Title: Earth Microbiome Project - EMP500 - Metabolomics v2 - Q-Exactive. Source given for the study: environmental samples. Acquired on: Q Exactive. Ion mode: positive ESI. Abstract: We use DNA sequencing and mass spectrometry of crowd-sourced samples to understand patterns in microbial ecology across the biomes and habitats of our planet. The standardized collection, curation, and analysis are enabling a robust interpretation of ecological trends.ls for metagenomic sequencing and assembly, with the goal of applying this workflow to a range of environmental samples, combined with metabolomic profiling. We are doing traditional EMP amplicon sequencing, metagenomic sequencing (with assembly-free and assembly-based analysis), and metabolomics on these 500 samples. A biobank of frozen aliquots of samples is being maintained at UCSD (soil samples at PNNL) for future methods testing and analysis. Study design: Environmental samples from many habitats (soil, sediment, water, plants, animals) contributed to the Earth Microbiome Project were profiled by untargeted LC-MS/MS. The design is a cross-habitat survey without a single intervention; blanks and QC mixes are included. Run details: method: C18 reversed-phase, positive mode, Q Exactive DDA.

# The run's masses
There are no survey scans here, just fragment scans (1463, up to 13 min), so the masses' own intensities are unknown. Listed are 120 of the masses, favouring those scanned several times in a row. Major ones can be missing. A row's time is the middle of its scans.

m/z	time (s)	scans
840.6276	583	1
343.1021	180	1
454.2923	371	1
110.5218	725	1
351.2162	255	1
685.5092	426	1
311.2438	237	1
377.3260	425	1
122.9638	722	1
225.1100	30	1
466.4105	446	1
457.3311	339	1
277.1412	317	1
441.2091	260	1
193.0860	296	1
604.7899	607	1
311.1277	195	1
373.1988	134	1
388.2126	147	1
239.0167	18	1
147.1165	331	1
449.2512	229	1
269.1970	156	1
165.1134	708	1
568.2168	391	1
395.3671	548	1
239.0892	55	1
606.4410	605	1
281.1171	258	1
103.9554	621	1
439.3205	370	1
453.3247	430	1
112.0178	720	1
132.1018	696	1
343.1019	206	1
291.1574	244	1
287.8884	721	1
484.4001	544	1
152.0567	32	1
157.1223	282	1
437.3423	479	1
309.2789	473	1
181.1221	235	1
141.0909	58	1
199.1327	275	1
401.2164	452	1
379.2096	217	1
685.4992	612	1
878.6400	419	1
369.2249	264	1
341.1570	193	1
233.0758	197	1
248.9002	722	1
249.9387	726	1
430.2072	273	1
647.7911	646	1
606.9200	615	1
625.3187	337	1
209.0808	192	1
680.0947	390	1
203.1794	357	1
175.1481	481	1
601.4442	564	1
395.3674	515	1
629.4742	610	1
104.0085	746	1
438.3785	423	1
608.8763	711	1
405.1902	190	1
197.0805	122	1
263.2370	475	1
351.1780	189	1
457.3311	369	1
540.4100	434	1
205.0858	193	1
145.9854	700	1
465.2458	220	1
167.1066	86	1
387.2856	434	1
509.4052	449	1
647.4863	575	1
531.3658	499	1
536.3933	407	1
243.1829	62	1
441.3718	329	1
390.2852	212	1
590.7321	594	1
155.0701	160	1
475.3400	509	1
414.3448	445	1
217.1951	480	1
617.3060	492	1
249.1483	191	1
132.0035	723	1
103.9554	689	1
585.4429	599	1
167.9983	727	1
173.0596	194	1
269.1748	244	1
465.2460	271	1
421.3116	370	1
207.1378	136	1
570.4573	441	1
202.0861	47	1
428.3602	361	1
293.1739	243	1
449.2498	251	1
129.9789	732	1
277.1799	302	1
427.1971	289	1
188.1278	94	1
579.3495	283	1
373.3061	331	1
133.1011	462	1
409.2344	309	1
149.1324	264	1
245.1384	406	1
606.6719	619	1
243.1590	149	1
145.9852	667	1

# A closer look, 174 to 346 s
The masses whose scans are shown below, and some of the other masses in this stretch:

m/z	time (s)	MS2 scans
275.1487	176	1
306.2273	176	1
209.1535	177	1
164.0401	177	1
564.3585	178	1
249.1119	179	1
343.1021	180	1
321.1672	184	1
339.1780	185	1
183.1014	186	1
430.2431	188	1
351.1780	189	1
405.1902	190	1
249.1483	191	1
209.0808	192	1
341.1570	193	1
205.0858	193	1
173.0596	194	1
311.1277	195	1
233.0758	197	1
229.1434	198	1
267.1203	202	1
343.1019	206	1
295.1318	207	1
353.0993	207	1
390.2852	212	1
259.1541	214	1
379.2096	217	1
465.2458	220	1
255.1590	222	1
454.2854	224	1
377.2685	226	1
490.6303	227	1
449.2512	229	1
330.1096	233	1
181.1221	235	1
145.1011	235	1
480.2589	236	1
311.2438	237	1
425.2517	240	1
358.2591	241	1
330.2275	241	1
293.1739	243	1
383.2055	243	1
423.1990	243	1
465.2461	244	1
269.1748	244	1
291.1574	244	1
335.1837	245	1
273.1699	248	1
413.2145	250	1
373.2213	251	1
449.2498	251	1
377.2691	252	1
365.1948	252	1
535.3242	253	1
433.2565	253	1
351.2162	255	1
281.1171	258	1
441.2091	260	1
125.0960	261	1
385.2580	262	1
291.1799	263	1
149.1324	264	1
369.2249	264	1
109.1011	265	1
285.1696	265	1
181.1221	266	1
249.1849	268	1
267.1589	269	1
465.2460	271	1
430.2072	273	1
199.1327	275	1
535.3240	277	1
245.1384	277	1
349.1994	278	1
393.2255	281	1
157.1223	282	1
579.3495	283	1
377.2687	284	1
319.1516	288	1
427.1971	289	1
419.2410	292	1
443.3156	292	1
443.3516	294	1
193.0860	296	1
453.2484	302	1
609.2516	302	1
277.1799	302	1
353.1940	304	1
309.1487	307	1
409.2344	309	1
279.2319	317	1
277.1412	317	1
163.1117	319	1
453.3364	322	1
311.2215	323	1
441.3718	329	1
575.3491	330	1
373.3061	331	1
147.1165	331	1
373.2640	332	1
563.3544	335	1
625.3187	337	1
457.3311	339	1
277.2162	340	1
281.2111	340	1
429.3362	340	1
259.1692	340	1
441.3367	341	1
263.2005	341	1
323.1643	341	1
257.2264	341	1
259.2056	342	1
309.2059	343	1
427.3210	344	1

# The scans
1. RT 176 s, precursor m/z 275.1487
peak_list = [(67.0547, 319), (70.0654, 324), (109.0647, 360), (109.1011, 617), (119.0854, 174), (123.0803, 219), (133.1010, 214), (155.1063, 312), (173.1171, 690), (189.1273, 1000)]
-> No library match. No confident formula. By mass alone: 173.1171 C9H17O3+, 155.1063 C9H15O2+, 123.0803 C8H11O+, 109.1011 C8H13+, 109.0647 C7H9O+, 70.0654 C4H8N+, 67.0547 C5H7+. Often a marker: 70.0654 (proline immonium); isomers are possible.

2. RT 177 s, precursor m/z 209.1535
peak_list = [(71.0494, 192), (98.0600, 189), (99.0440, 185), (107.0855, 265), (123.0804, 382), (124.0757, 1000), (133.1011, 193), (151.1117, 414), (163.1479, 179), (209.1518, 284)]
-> C13H21O2+; most likely C13H20O2 as [M+H]+. No structure assigned. Confidence 0.87.
Fragment ions: m/z 71.0494 C4H7O+ loss of C9H14O; m/z 99.0440 C5H7O2+ loss of C8H14; m/z 107.0855 C8H11+ loss of C5H10O2; m/z 123.0804 C8H11O+ loss of C5H10O; m/z 133.1011 C10H13+ loss of C3H8O2; m/z 151.1117 C10H15O+ loss of C3H6O; m/z 163.1479 C12H19+ loss of CH2O2; m/z 209.1518 C13H21O2+ precursor

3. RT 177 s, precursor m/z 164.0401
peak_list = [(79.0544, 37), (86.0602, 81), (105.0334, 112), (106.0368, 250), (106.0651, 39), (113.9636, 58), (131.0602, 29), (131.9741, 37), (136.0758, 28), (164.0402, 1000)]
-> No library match. No confident formula. By mass alone: 131.0602 C8H7N2+.

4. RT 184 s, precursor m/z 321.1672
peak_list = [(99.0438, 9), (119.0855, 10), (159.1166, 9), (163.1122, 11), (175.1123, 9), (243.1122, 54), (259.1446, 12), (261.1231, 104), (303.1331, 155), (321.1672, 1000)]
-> Tentative composition C16H26NaO5+. This scan alone may not settle the call.

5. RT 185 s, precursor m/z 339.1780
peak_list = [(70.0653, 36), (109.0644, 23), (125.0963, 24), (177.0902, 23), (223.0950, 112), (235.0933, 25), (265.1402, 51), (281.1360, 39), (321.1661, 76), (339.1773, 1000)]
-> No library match. No confident formula. By mass alone: 125.0963 C8H13O+, 109.0644 C7H9O+, 70.0653 C4H8N+. Often a marker: 70.0653 (proline immonium); isomers are possible.

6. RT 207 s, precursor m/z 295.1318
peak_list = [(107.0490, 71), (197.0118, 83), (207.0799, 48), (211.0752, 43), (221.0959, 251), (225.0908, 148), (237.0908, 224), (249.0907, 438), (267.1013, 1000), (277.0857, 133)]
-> Tentative composition C19H19O3+. This scan alone may not settle the call. Confidence 0.85.
Fragment ions: m/z 107.0490 C7H7O+ loss of C12H12O2; m/z 207.0799 C15H11O+ loss of C4H8O2; m/z 211.0752 C14H11O2+ loss of C5H8O; m/z 221.0959 C16H13O+ loss of C3H6O2; m/z 225.0908 C15H13O2+ loss of C4H6O; m/z 237.0908 C16H13O2+ loss of C3H6O; m/z 249.0907 C17H13O2+ loss of C2H6O; m/z 267.1013 C17H15O3+ loss of C2H4

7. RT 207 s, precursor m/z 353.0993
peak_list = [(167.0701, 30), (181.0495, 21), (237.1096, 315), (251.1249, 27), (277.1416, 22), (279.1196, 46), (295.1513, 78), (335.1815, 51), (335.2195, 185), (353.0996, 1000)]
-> Ion formula C18H18NaO6+; adduct and structure open. This ion alone may not settle the call.

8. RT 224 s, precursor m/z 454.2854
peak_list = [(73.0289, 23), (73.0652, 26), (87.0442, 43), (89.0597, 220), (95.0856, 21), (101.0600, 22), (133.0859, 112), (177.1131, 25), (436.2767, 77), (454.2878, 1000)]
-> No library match. No confident formula. By mass alone: 133.0859 C6H13O3+, 101.0600 C5H9O2+, 95.0856 C7H11+, 89.0597 C4H9O2+, 87.0442 C4H7O2+, 73.0652 C4H9O+, 73.0289 C3H5O2+. Often a marker: 133.0859 (polyethylene glycol unit), 89.0597 (polyethylene glycol unit); isomers are possible.

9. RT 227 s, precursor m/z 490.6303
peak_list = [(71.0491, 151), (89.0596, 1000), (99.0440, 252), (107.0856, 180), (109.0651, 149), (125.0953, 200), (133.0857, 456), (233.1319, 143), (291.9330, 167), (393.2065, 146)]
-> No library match. No confident formula. By mass alone: 133.0857 C6H13O3+, 109.0651 C7H9O+, 107.0856 C8H11+, 99.0440 C5H7O2+, 89.0596 C4H9O2+, 71.0491 C4H7O+. Often a marker: 133.0857 (polyethylene glycol unit), 89.0596 (polyethylene glycol unit); isomers are possible.

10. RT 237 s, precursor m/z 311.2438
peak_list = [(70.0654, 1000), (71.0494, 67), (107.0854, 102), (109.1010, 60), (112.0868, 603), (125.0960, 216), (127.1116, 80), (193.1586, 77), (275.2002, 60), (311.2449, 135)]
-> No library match. Tentative formulas, best first: C16H31N4O2+ 0.47. By mass alone: 112.0868 C5H10N3+, 109.1010 C8H13+, 107.0854 C8H11+, 71.0494 C4H7O+, 70.0654 C4H8N+. Often a marker: 70.0654 (proline immonium); isomers are possible.

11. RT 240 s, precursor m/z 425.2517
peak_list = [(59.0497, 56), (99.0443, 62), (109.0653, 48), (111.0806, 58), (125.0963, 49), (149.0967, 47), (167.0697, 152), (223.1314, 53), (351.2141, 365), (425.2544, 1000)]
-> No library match. No confident formula. By mass alone: 125.0963 C8H13O+, 111.0806 C7H11O+, 109.0653 C7H9O+, 99.0443 C5H7O2+, 59.0497 C3H7O+.

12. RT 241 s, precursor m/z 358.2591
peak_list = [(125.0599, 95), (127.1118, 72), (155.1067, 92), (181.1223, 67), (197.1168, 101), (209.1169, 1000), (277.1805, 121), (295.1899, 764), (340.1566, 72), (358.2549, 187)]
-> Tentative composition C19H36NO5+. This scan alone may not settle the call.

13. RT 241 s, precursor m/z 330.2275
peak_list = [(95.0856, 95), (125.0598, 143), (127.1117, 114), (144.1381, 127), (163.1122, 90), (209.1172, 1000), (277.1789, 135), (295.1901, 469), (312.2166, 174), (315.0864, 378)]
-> C17H32NO5+; most likely C17H28O5 as [M+NH4]+. No structure assigned.

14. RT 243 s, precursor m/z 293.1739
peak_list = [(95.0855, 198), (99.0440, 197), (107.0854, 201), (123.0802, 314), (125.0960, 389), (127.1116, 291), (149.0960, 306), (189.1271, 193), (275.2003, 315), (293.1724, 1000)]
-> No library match. No confident formula. By mass alone: 149.0960 C10H13O+, 127.1116 C8H15O+, 125.0960 C8H13O+, 123.0802 C8H11O+, 107.0854 C8H11+, 99.0440 C5H7O2+, 95.0855 C7H11+.

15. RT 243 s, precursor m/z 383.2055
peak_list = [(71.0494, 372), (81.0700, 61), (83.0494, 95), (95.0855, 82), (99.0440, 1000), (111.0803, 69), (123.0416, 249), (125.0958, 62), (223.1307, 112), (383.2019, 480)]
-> Tentative composition C18H32NaO7+. This ion alone may not settle the call. Confidence 0.67.
Fragment ions: m/z 71.0494 C4H7O+; m/z 81.0700 C6H9+; m/z 83.0494 C5H7O+; m/z 95.0855 C7H11+; m/z 99.0440 C5H7O2+; m/z 111.0803 C7H11O+; m/z 123.0416 C5H8NaO2+; m/z 125.0958 C8H13O+; m/z 223.1307 C11H20NaO3+ loss of C7H12O4; m/z 383.2019 C18H32NaO7+ precursor

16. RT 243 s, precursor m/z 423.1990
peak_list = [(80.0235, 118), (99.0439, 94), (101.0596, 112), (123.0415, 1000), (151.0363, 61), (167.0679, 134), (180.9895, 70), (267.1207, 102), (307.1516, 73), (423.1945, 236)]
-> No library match. Tentative formulas, best first: C20H32NaO8+ 0.28. By mass alone: 101.0596 C5H9O2+, 99.0439 C5H7O2+.

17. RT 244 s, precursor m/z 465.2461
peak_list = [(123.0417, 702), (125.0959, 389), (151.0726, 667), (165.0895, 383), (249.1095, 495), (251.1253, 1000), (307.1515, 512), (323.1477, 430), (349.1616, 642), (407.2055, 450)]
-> Tentative composition C23H38NaO8+. Confidence 0.80.
Fragment ions: m/z 123.0417 C5H8NaO2+; m/z 125.0959 C8H13O+; m/z 151.0726 C7H12NaO2+; m/z 165.0895 C8H14NaO2+; m/z 249.1095 C12H18NaO4+; m/z 251.1253 C12H20NaO4+; m/z 307.1515 C15H24NaO5+ loss of C8H14O3; m/z 323.1477 C17H23O6+; m/z 349.1616 C17H26NaO6+ loss of C6H12O2

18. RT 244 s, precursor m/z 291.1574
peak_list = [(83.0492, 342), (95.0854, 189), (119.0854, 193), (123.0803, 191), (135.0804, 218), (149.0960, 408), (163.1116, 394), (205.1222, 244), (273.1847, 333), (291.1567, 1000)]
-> Tentative composition C15H24NaO4+. Confidence 0.54.
Fragment ions: m/z 83.0492 C5H7O+; m/z 95.0854 C7H11+ loss of C8H13NaO4; m/z 119.0854 C9H11+ loss of C6H13NaO4; m/z 123.0803 C8H11O+ loss of C7H13NaO3; m/z 135.0804 C9H11O+ loss of C6H13NaO3; m/z 149.0960 C10H13O+ loss of C5H11NaO3; m/z 163.1116 C11H15O+ loss of C4H9NaO3; m/z 205.1222 C13H17O2+; m/z 291.1567 C15H24NaO4+ precursor

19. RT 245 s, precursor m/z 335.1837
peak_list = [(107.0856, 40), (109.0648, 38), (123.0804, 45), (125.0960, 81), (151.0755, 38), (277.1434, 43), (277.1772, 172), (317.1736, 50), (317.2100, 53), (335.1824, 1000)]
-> Appears at about the same time as scan 13, and the two masses fit one molecule, C17H28O5, as [M+NH4]+ there and [M+Na]+ here. So this ion is probably C17H28NaO5+.
Fragment ions: m/z 107.0856 C8H11+; m/z 109.0648 C7H9O+; m/z 123.0804 C8H11O+; m/z 125.0960 C8H13O+; m/z 151.0755 C9H11O2+ loss of C8H17NaO3; m/z 277.1772 C15H26NaO3+ loss of C2H2O2; m/z 335.1824 C17H28NaO5+ precursor

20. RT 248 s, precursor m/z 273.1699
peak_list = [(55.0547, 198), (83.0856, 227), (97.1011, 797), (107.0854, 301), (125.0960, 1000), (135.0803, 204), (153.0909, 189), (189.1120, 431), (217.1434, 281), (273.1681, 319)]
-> C14H25O5+; most likely C14H24O5 as [M+H]+. No structure assigned. Confidence 0.81.
Fragment ions: m/z 55.0547 C4H7+; m/z 83.0856 C6H11+ loss of C8H14O5; m/z 97.1011 C7H13+ loss of C7H12O5; m/z 107.0854 C8H11+ loss of C6H14O5; m/z 125.0960 C8H13O+ loss of C6H12O4; m/z 135.0803 C9H11O+; m/z 153.0909 C9H13O2+ loss of C5H12O3; m/z 189.1120 C9H17O4+ loss of C5H8O; m/z 217.1434 C11H21O4+ loss of C3H4O; m/z 273.1681 C14H25O5+ precursor

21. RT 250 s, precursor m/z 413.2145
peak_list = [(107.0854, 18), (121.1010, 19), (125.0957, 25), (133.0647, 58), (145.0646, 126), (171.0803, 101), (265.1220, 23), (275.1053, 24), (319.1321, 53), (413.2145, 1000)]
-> C19H34NaO8+; most likely C19H34O8 as [M+Na]+. No structure assigned. This scan alone may not settle the call. Confidence 0.85.
Fragment ions: m/z 107.0854 C8H11+; m/z 125.0957 C8H13O+; m/z 133.0647 C9H9O+; m/z 145.0646 C10H9O+; m/z 171.0803 C12H11O+; m/z 413.2145 C19H34NaO8+ precursor

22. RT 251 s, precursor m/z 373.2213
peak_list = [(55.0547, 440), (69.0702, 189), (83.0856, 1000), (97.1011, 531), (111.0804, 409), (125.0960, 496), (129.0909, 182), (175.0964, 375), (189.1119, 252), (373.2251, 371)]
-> Tentative composition C19H33O7+. Confidence 0.88.
Fragment ions: m/z 55.0547 C4H7+; m/z 69.0702 C5H9+; m/z 83.0856 C6H11+; m/z 97.1011 C7H13+; m/z 111.0804 C7H11O+; m/z 125.0960 C8H13O+; m/z 129.0909 C7H13O2+; m/z 175.0964 C8H15O4+ loss of C11H18O3; m/z 189.1119 C9H17O4+ loss of C10H16O3; m/z 373.2251 C19H33O7+ precursor

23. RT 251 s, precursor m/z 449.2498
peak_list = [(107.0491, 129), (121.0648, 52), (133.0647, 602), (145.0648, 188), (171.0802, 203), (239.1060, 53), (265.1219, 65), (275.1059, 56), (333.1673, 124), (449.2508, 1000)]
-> Tentative composition C23H38NaO7+. This scan alone may not settle the call. Confidence 0.64.
Fragment ions: m/z 107.0491 C7H7O+; m/z 121.0648 C8H9O+; m/z 133.0647 C9H9O+; m/z 145.0648 C10H9O+; m/z 171.0802 C12H11O+; m/z 239.1060 C16H15O2+; m/z 333.1673 C17H26NaO5+ loss of C6H12O2; m/z 449.2508 C23H38NaO7+ precursor

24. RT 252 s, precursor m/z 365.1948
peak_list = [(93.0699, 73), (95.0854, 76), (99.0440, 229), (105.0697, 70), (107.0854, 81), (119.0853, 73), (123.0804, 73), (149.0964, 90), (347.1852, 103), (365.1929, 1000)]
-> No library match. Tentative formulas, best first: C20H29O6+ 0.75. The first would be C20H28O6 as [M+H]+. Under C20H29O6+: assigned product ions: 347.1852 C20H27O5+, 149.0964 C10H13O+, 123.0804 C8H11O+, 119.0853 C9H11+, 107.0854 C8H11+, 105.0697 C8H9+, 99.0440 C5H7O2+, 95.0854 C7H11+, 93.0699 C7H9+. Losses from the precursor: H2O to 347.1852.

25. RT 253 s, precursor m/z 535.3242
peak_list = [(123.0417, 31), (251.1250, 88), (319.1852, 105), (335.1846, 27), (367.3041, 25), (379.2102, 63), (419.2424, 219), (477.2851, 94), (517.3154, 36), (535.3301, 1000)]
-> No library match. No confident formula.

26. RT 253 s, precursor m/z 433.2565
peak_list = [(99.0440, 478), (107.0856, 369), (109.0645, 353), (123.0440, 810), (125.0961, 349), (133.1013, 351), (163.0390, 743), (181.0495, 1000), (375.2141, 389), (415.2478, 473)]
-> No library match. Tentative formulas, best first: C23H38NaO6+ 0.21. By mass alone: 133.1013 C10H13+, 125.0961 C8H13O+, 123.0440 C7H7O2+, 109.0645 C7H9O+, 107.0856 C8H11+, 99.0440 C5H7O2+.

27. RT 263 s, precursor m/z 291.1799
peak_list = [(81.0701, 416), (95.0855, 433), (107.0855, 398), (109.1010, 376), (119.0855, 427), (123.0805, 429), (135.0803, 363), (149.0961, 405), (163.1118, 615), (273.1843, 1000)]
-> Ion formula C14H27O6+; adduct and structure open. This ion alone may not settle the call. Confidence 0.94.
Fragment ions: m/z 81.0701 C6H9+; m/z 95.0855 C7H11+ loss of C7H16O6; m/z 107.0855 C8H11+; m/z 109.1010 C8H13+ loss of C6H14O6; m/z 119.0855 C9H11+; m/z 123.0805 C8H11O+; m/z 135.0803 C9H11O+; m/z 149.0961 C10H13O+; m/z 163.1118 C11H15O+

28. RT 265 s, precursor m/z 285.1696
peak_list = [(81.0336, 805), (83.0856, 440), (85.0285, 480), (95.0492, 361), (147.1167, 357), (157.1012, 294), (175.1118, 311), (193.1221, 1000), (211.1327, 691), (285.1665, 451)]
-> C15H25O5+; most likely C15H24O5 as [M+H]+. No structure assigned. Confidence 0.73. Likely class: Fatty Acyls.
Structure candidates for C15H24O5 [M+H]+, most likely first: O=C(CCCCCCCc1ccco1)OCC(O)CO (in silico): 0.11; CCC=CCC1C(=O)CCC1CC(=O)OCC(O)CO: 0.10; none of these: 0.79
Fragment ions: m/z 81.0336 C5H5O+; m/z 83.0856 C6H11+; m/z 85.0285 C4H5O2+; m/z 95.0492 C6H7O+ loss of C9H18O4; m/z 147.1167 C11H15+ loss of C4H10O5; m/z 157.1012 C12H13+; m/z 175.1118 C12H15O+; m/z 193.1221 C12H17O2+ loss of C3H8O3; m/z 211.1327 C12H19O3+ loss of C3H6O2; m/z 285.1665 C15H25O5+ precursor

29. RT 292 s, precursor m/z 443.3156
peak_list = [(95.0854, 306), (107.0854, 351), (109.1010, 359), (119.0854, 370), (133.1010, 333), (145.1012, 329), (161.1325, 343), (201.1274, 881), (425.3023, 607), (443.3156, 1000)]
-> C28H43O4+; most likely C28H42O4 as [M+H]+. No structure assigned. Confidence 0.80.
Structure candidates for C28H42O4 [M+H]+, most likely first: Triptocalline A, CC1=C2CCC3C(C)(CCC4(C)C5CC(C)C(=O)C(O)C5(C)CCC34C)C2CC(O)C1=O: 0.23; none of these: 0.77
Fragment ions: m/z 95.0854 C7H11+; m/z 107.0854 C8H11+; m/z 109.1010 C8H13+; m/z 119.0854 C9H11+; m/z 133.1010 C10H13+; m/z 145.1012 C11H13+; m/z 161.1325 C12H17+; m/z 201.1274 C14H17O+; m/z 443.3156 C28H43O4+ precursor

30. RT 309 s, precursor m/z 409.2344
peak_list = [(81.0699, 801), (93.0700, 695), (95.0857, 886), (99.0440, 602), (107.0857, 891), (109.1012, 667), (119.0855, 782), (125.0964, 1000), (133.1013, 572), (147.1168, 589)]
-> Tentative composition C24H34NaO4+. Confidence 0.66.
Structure candidates for C24H34O4 [M+Na]+, most likely first: Algestone acetonide, CC(=O)C12OC(C)(C)OC1CC1C3CCC4=CC(=O)CCC4(C)C3CCC12C: 0.17; none of these: 0.83
Fragment ions: m/z 81.0699 C6H9+; m/z 93.0700 C7H9+; m/z 95.0857 C7H11+; m/z 99.0440 C5H7O2+; m/z 107.0857 C8H11+; m/z 109.1012 C8H13+; m/z 119.0855 C9H11+; m/z 125.0964 C8H13O+; m/z 133.1013 C10H13+; m/z 147.1168 C11H15+

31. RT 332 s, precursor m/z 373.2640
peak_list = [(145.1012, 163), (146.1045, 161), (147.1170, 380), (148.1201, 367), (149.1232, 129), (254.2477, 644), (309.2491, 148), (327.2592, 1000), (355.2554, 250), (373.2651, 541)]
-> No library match. No confident formula. Losses from the precursor: CH2O2 to 327.2592, CH2O2 + H2O to 309.2491. By mass alone: 147.1170 C11H15+, 145.1012 C11H13+.

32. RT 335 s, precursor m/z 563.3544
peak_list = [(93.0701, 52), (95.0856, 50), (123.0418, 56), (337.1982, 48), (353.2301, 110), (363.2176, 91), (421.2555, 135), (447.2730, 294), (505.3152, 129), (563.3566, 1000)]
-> Tentative composition C30H52NaO8+. Confidence 0.55.
Fragment ions: m/z 93.0701 C7H9+; m/z 95.0856 C7H11+; m/z 123.0418 C5H8NaO2+; m/z 337.1982 C17H30NaO5+; m/z 353.2301 C18H34NaO5+; m/z 363.2176 C21H31O5+; m/z 421.2555 C22H38NaO6+ loss of C8H14O2; m/z 447.2730 C24H40NaO6+ loss of C6H12O2; m/z 563.3566 C30H52NaO8+ precursor

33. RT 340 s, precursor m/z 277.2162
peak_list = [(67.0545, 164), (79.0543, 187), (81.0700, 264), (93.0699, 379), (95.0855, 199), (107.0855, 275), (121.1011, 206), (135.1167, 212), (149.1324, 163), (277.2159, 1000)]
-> Ion formula C18H29O2+; adduct and structure open. Confidence 1.00.
Fragment ions: m/z 67.0545 C5H7+; m/z 79.0543 C6H7+ loss of C12H22O2; m/z 81.0700 C6H9+ loss of C12H20O2; m/z 93.0699 C7H9+ loss of C11H20O2; m/z 95.0855 C7H11+ loss of C11H18O2; m/z 107.0855 C8H11+ loss of C10H18O2; m/z 135.1167 C10H15+ loss of C8H14O2; m/z 149.1324 C11H17+ loss of C7H12O2; m/z 277.2159 C18H29O2+ precursor

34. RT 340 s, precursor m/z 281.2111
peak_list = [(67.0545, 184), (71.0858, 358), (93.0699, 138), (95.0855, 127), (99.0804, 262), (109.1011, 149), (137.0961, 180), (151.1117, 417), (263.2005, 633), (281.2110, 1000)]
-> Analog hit: FA 18:2;O3 | [M+H-2H2O]+ | delta -12.0000 | -C. 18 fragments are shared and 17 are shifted. That gives C17H29O3+. Treat the relationship as a lead only.
Fragment ions: m/z 67.0545 C5H7+; m/z 71.0858 C5H11+; m/z 93.0699 C7H9+ loss of C10H20O3; m/z 95.0855 C7H11+ loss of C10H18O3; m/z 109.1011 C8H13+ loss of C9H16O3; m/z 137.0961 C9H13O+ loss of C8H16O2; m/z 151.1117 C10H15O+ loss of C7H14O2; m/z 263.2005 C17H27O2+ loss of H2O; m/z 281.2110 C17H29O3+ precursor

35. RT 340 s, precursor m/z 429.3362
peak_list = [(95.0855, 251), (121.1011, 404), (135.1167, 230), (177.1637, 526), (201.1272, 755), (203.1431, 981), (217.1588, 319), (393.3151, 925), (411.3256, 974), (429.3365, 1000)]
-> C28H45O3+; most likely C28H44O3 as [M+H]+. No structure assigned. Confidence 0.92.
Structure candidates for C28H44O3 [M+H]+, most likely first: CC(C)C1=C2C3CCC4C(C)(CCC5C(C)C(O)CCC54C)C3CCC2(CO)CC1=O: 0.24; CC1CCC2(C)CCC3(C)C(=CC(=O)C4C3CCC3C(C)(C)C(O)CCC43C)C2(O)C1: 0.08; none of these: 0.68
Fragment ions: m/z 95.0855 C7H11+; m/z 135.1167 C10H15+; m/z 177.1637 C13H21+; m/z 201.1272 C14H17O+; m/z 203.1431 C14H19O+; m/z 217.1588 C15H21O+; m/z 393.3151 C28H41O+ loss of 2 H2O; m/z 411.3256 C28H43O2+ loss of H2O; m/z 429.3365 C28H45O3+ precursor

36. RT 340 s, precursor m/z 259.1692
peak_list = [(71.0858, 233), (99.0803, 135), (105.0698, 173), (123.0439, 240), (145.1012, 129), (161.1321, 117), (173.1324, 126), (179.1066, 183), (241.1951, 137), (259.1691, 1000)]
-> Ion formula C17H23O2+; adduct and structure open. Confidence 0.98.
Fragment ions: m/z 71.0858 C5H11+ loss of C12H12O2; m/z 99.0803 C6H11O+ loss of C11H12O; m/z 105.0698 C8H9+ loss of C9H14O2; m/z 123.0439 C7H7O2+ loss of C10H16; m/z 145.1012 C11H13+ loss of C6H10O2; m/z 161.1321 C12H17+ loss of C5H6O2; m/z 173.1324 C13H17+ loss of C4H6O2; m/z 179.1066 C11H15O2+ loss of C6H8; m/z 259.1691 C17H23O2+ precursor

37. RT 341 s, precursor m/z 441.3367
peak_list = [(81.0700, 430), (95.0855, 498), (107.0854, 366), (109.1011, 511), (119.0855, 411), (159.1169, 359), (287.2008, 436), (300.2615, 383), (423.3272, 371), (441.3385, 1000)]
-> Level 3: related to the [M+H-H2O]+ ion of 24-oxocholesterol (LMST01010133), CC(C)C(=O)CCC(C)C1CCC2C3CC=C4CC(O)CCC4(C)C3CCC12C, with +C2H2O2 (+58.0055 Da). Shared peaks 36, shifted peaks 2. That gives C29H45O3+. The link is tentative.
Fragment ions: m/z 81.0700 C6H9+; m/z 95.0855 C7H11+; m/z 107.0854 C8H11+; m/z 109.1011 C8H13+; m/z 119.0855 C9H11+; m/z 159.1169 C12H15+; m/z 287.2008 C19H27O2+ loss of C10H18O; m/z 423.3272 C29H43O2+ loss of H2O; m/z 441.3385 C29H45O3+ precursor

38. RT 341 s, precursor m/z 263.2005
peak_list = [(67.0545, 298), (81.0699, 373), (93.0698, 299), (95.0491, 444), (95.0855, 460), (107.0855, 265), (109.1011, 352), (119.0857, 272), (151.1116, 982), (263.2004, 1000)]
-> Ion formula C17H27O2+; adduct and structure open. Confidence 1.00.
Fragment ions: m/z 67.0545 C5H7+ loss of C12H20O2; m/z 81.0699 C6H9+ loss of C11H18O2; m/z 93.0698 C7H9+ loss of C10H18O2; m/z 95.0491 C6H7O+ loss of C11H20O; m/z 95.0855 C7H11+ loss of C10H16O2; m/z 107.0855 C8H11+ loss of C9H16O2; m/z 109.1011 C8H13+ loss of C9H14O2; m/z 119.0857 C9H11+ loss of C8H16O2; m/z 151.1116 C10H15O+ loss of C7H12O; m/z 263.2004 C17H27O2+ precursor

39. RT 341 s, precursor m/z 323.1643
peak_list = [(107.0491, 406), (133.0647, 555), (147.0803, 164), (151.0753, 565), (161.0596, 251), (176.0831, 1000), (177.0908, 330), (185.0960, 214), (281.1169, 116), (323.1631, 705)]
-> Precursor ion composition C21H23O3+; no structure assigned.
Fragment ions: m/z 107.0491 C7H7O+; m/z 133.0647 C9H9O+ loss of C12H14O2; m/z 147.0803 C10H11O+ loss of C11H12O2; m/z 151.0753 C9H11O2+ loss of C12H12O; m/z 161.0596 C10H9O2+ loss of C11H14O; m/z 176.0831 C11H12O2+•; m/z 177.0908 C11H13O2+ loss of C10H10O; m/z 185.0960 C13H13O+ loss of C8H10O2; m/z 281.1169 C18H17O3+ loss of C3H6; m/z 323.1631 C21H23O3+ precursor

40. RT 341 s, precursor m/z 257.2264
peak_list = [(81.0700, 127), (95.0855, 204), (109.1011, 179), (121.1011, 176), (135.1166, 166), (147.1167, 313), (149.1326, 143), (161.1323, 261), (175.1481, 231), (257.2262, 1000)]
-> Ion formula C19H29+; adduct and structure open. Confidence 1.00. Likely class: Steroids and steroid derivatives.
Fragment ions: m/z 81.0700 C6H9+ loss of C13H20; m/z 95.0855 C7H11+ loss of C12H18; m/z 109.1011 C8H13+ loss of C11H16; m/z 135.1166 C10H15+ loss of C9H14; m/z 147.1167 C11H15+ loss of C8H14; m/z 149.1326 C11H17+ loss of C8H12; m/z 161.1323 C12H17+ loss of C7H12; m/z 175.1481 C13H19+ loss of C6H10; m/z 257.2262 C19H29+ precursor

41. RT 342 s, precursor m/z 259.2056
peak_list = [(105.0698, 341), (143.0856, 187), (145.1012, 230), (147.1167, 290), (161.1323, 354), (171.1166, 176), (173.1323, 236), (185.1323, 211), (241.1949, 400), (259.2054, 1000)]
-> Ion formula C18H27O+; adduct and structure open. Confidence 1.00. Likely class: Fatty Acyls.
Fragment ions: m/z 105.0698 C8H9+ loss of C10H18O; m/z 143.0856 C11H11+ loss of C7H16O; m/z 145.1012 C11H13+ loss of C7H14O; m/z 147.1167 C11H15+ loss of C7H12O; m/z 161.1323 C12H17+ loss of C6H10O; m/z 171.1166 C13H15+ loss of C5H12O; m/z 173.1323 C13H17+ loss of C5H10O; m/z 185.1323 C14H17+ loss of C4H10O; m/z 241.1949 C18H25+ loss of H2O; m/z 259.2054 C18H27O+ precursor

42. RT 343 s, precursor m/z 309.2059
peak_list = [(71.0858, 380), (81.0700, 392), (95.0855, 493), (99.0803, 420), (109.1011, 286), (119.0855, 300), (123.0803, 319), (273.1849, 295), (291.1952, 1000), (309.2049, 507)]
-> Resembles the [M+H-2H2O]+ spectrum of FA 18:2;O3 (m/z 293.2111); the precursor differs by +O. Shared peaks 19, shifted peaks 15. That gives C18H29O4+. The link is tentative.
Fragment ions: m/z 81.0700 C6H9+; m/z 95.0855 C7H11+; m/z 99.0803 C6H11O+; m/z 109.1011 C8H13+; m/z 119.0855 C9H11+ loss of C9H18O4; m/z 123.0803 C8H11O+ loss of C10H18O3; m/z 273.1849 C18H25O2+ loss of 2 H2O; m/z 291.1952 C18H27O3+ loss of H2O; m/z 309.2049 C18H29O4+ precursor

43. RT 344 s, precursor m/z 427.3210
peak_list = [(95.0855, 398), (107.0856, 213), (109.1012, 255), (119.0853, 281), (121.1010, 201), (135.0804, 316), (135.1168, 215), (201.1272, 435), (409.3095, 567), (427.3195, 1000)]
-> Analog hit: 9-acetyl-17-hydroxy-10,14-dimethyl-20-oxahexacyclo[11.9.0.0<2,10>.0<4,9>.0<14, 19>.0<19,21>]docosane | CC(=O)C12CCCCC1CC1C3CC4OC45CC(O)CCC5(C)C3CCC12C | [M+H-H2O]+ | delta +58.0419 | +C3H6O. 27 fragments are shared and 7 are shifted. Ion formula C28H43O3+. The scaffold is a hypothesis.
Fragment ions: m/z 95.0855 C7H11+; m/z 107.0856 C8H11+; m/z 109.1012 C8H13+; m/z 119.0853 C9H11+; m/z 135.1168 C10H15+; m/z 201.1272 C14H17O+; m/z 409.3095 C28H41O2+ loss of H2O; m/z 427.3195 C28H43O3+ precursor

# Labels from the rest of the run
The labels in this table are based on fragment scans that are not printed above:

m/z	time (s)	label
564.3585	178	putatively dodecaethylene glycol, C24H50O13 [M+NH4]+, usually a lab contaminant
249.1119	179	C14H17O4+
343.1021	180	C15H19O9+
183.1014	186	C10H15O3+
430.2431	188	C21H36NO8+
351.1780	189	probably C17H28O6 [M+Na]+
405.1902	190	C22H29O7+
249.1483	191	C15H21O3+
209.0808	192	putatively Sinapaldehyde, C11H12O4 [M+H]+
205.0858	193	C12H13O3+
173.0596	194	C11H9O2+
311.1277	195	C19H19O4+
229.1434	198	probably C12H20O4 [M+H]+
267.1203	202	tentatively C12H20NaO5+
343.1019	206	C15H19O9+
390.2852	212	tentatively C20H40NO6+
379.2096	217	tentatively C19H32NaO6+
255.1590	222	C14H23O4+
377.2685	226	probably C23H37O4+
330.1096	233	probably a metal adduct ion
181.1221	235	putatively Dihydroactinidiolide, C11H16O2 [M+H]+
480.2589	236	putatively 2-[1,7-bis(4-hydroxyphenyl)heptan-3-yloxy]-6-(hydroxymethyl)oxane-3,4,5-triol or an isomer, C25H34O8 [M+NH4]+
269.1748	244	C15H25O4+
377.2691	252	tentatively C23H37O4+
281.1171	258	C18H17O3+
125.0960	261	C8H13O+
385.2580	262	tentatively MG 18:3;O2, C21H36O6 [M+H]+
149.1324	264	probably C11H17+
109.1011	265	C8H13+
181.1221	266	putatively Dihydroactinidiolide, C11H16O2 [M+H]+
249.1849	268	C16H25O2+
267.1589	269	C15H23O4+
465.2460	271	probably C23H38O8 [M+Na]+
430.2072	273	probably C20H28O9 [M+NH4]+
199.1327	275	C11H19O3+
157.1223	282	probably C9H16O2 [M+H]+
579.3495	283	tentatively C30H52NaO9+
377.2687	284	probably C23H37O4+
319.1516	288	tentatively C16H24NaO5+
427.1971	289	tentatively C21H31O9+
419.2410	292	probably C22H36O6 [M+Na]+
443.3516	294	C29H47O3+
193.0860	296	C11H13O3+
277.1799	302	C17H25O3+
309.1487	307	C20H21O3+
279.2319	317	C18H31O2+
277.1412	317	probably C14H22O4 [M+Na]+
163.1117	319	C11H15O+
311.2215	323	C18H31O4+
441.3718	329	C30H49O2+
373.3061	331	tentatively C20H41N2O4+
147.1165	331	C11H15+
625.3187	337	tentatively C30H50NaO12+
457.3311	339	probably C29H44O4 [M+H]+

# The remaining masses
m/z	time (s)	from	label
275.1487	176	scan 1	no label
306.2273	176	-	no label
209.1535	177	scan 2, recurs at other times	probably C13H20O2 [M+H]+ (perhaps background, or a peak's tail)
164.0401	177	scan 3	no label
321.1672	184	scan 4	tentatively C16H26NaO5+
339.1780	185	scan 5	no label
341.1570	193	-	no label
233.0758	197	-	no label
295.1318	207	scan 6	tentatively C19H19O3+
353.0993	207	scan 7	probably C18H18NaO6+
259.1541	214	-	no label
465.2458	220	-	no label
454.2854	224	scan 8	no label
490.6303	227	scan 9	no label
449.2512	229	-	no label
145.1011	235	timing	probably [M+H-2H2O]+ of the molecule that gives 181.1221 (putatively Dihydroactinidiolide)
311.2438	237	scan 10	no label
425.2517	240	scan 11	no label
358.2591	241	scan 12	tentatively C19H36NO5+
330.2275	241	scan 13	probably C17H28O5 [M+NH4]+
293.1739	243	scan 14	no label
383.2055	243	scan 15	tentatively C18H32NaO7+
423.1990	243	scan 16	no label
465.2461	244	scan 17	tentatively C23H38NaO8+
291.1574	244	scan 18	tentatively C15H24NaO4+
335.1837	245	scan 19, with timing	probably [M+Na]+ of the molecule that gives 330.2275 (C17H28O5)
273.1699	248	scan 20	probably C14H24O5 [M+H]+
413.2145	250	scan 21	probably C19H34O8 [M+Na]+
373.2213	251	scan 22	tentatively C19H33O7+
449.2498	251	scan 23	tentatively C23H38NaO7+
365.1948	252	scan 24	no label
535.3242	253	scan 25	no label
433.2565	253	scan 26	no label
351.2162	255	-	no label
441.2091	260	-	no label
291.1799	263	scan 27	probably C14H27O6+
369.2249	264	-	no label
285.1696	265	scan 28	probably C15H24O5 [M+H]+
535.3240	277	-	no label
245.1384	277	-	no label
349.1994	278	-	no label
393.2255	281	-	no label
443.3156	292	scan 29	probably C28H42O4 [M+H]+
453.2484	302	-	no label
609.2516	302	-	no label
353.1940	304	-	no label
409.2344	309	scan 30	tentatively C24H34NaO4+
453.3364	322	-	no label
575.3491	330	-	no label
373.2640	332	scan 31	no label
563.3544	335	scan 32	tentatively C30H52NaO8+
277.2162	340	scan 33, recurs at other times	C18H29O2+ (perhaps background, or a peak's tail)
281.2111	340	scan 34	C17H29O3+
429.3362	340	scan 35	probably C28H44O3 [M+H]+
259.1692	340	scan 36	C17H23O2+
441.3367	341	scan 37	C29H45O3+
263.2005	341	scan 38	C17H27O2+
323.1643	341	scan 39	C21H23O3+
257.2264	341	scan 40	C19H29+
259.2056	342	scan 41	C18H27O+
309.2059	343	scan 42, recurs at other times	C18H29O4+ (perhaps background, or a peak's tail)
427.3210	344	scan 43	C28H43O3+

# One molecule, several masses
- At 235 s, 2 masses probably come from one molecule, putatively Dihydroactinidiolide (C11H16O2): 181.1221 [M+H]+ and 145.1011 [M+H-2H2O]+.
- At 241 s, 2 masses probably come from one molecule, C17H28O5: 330.2275 [M+NH4]+ and 335.1837 [M+Na]+.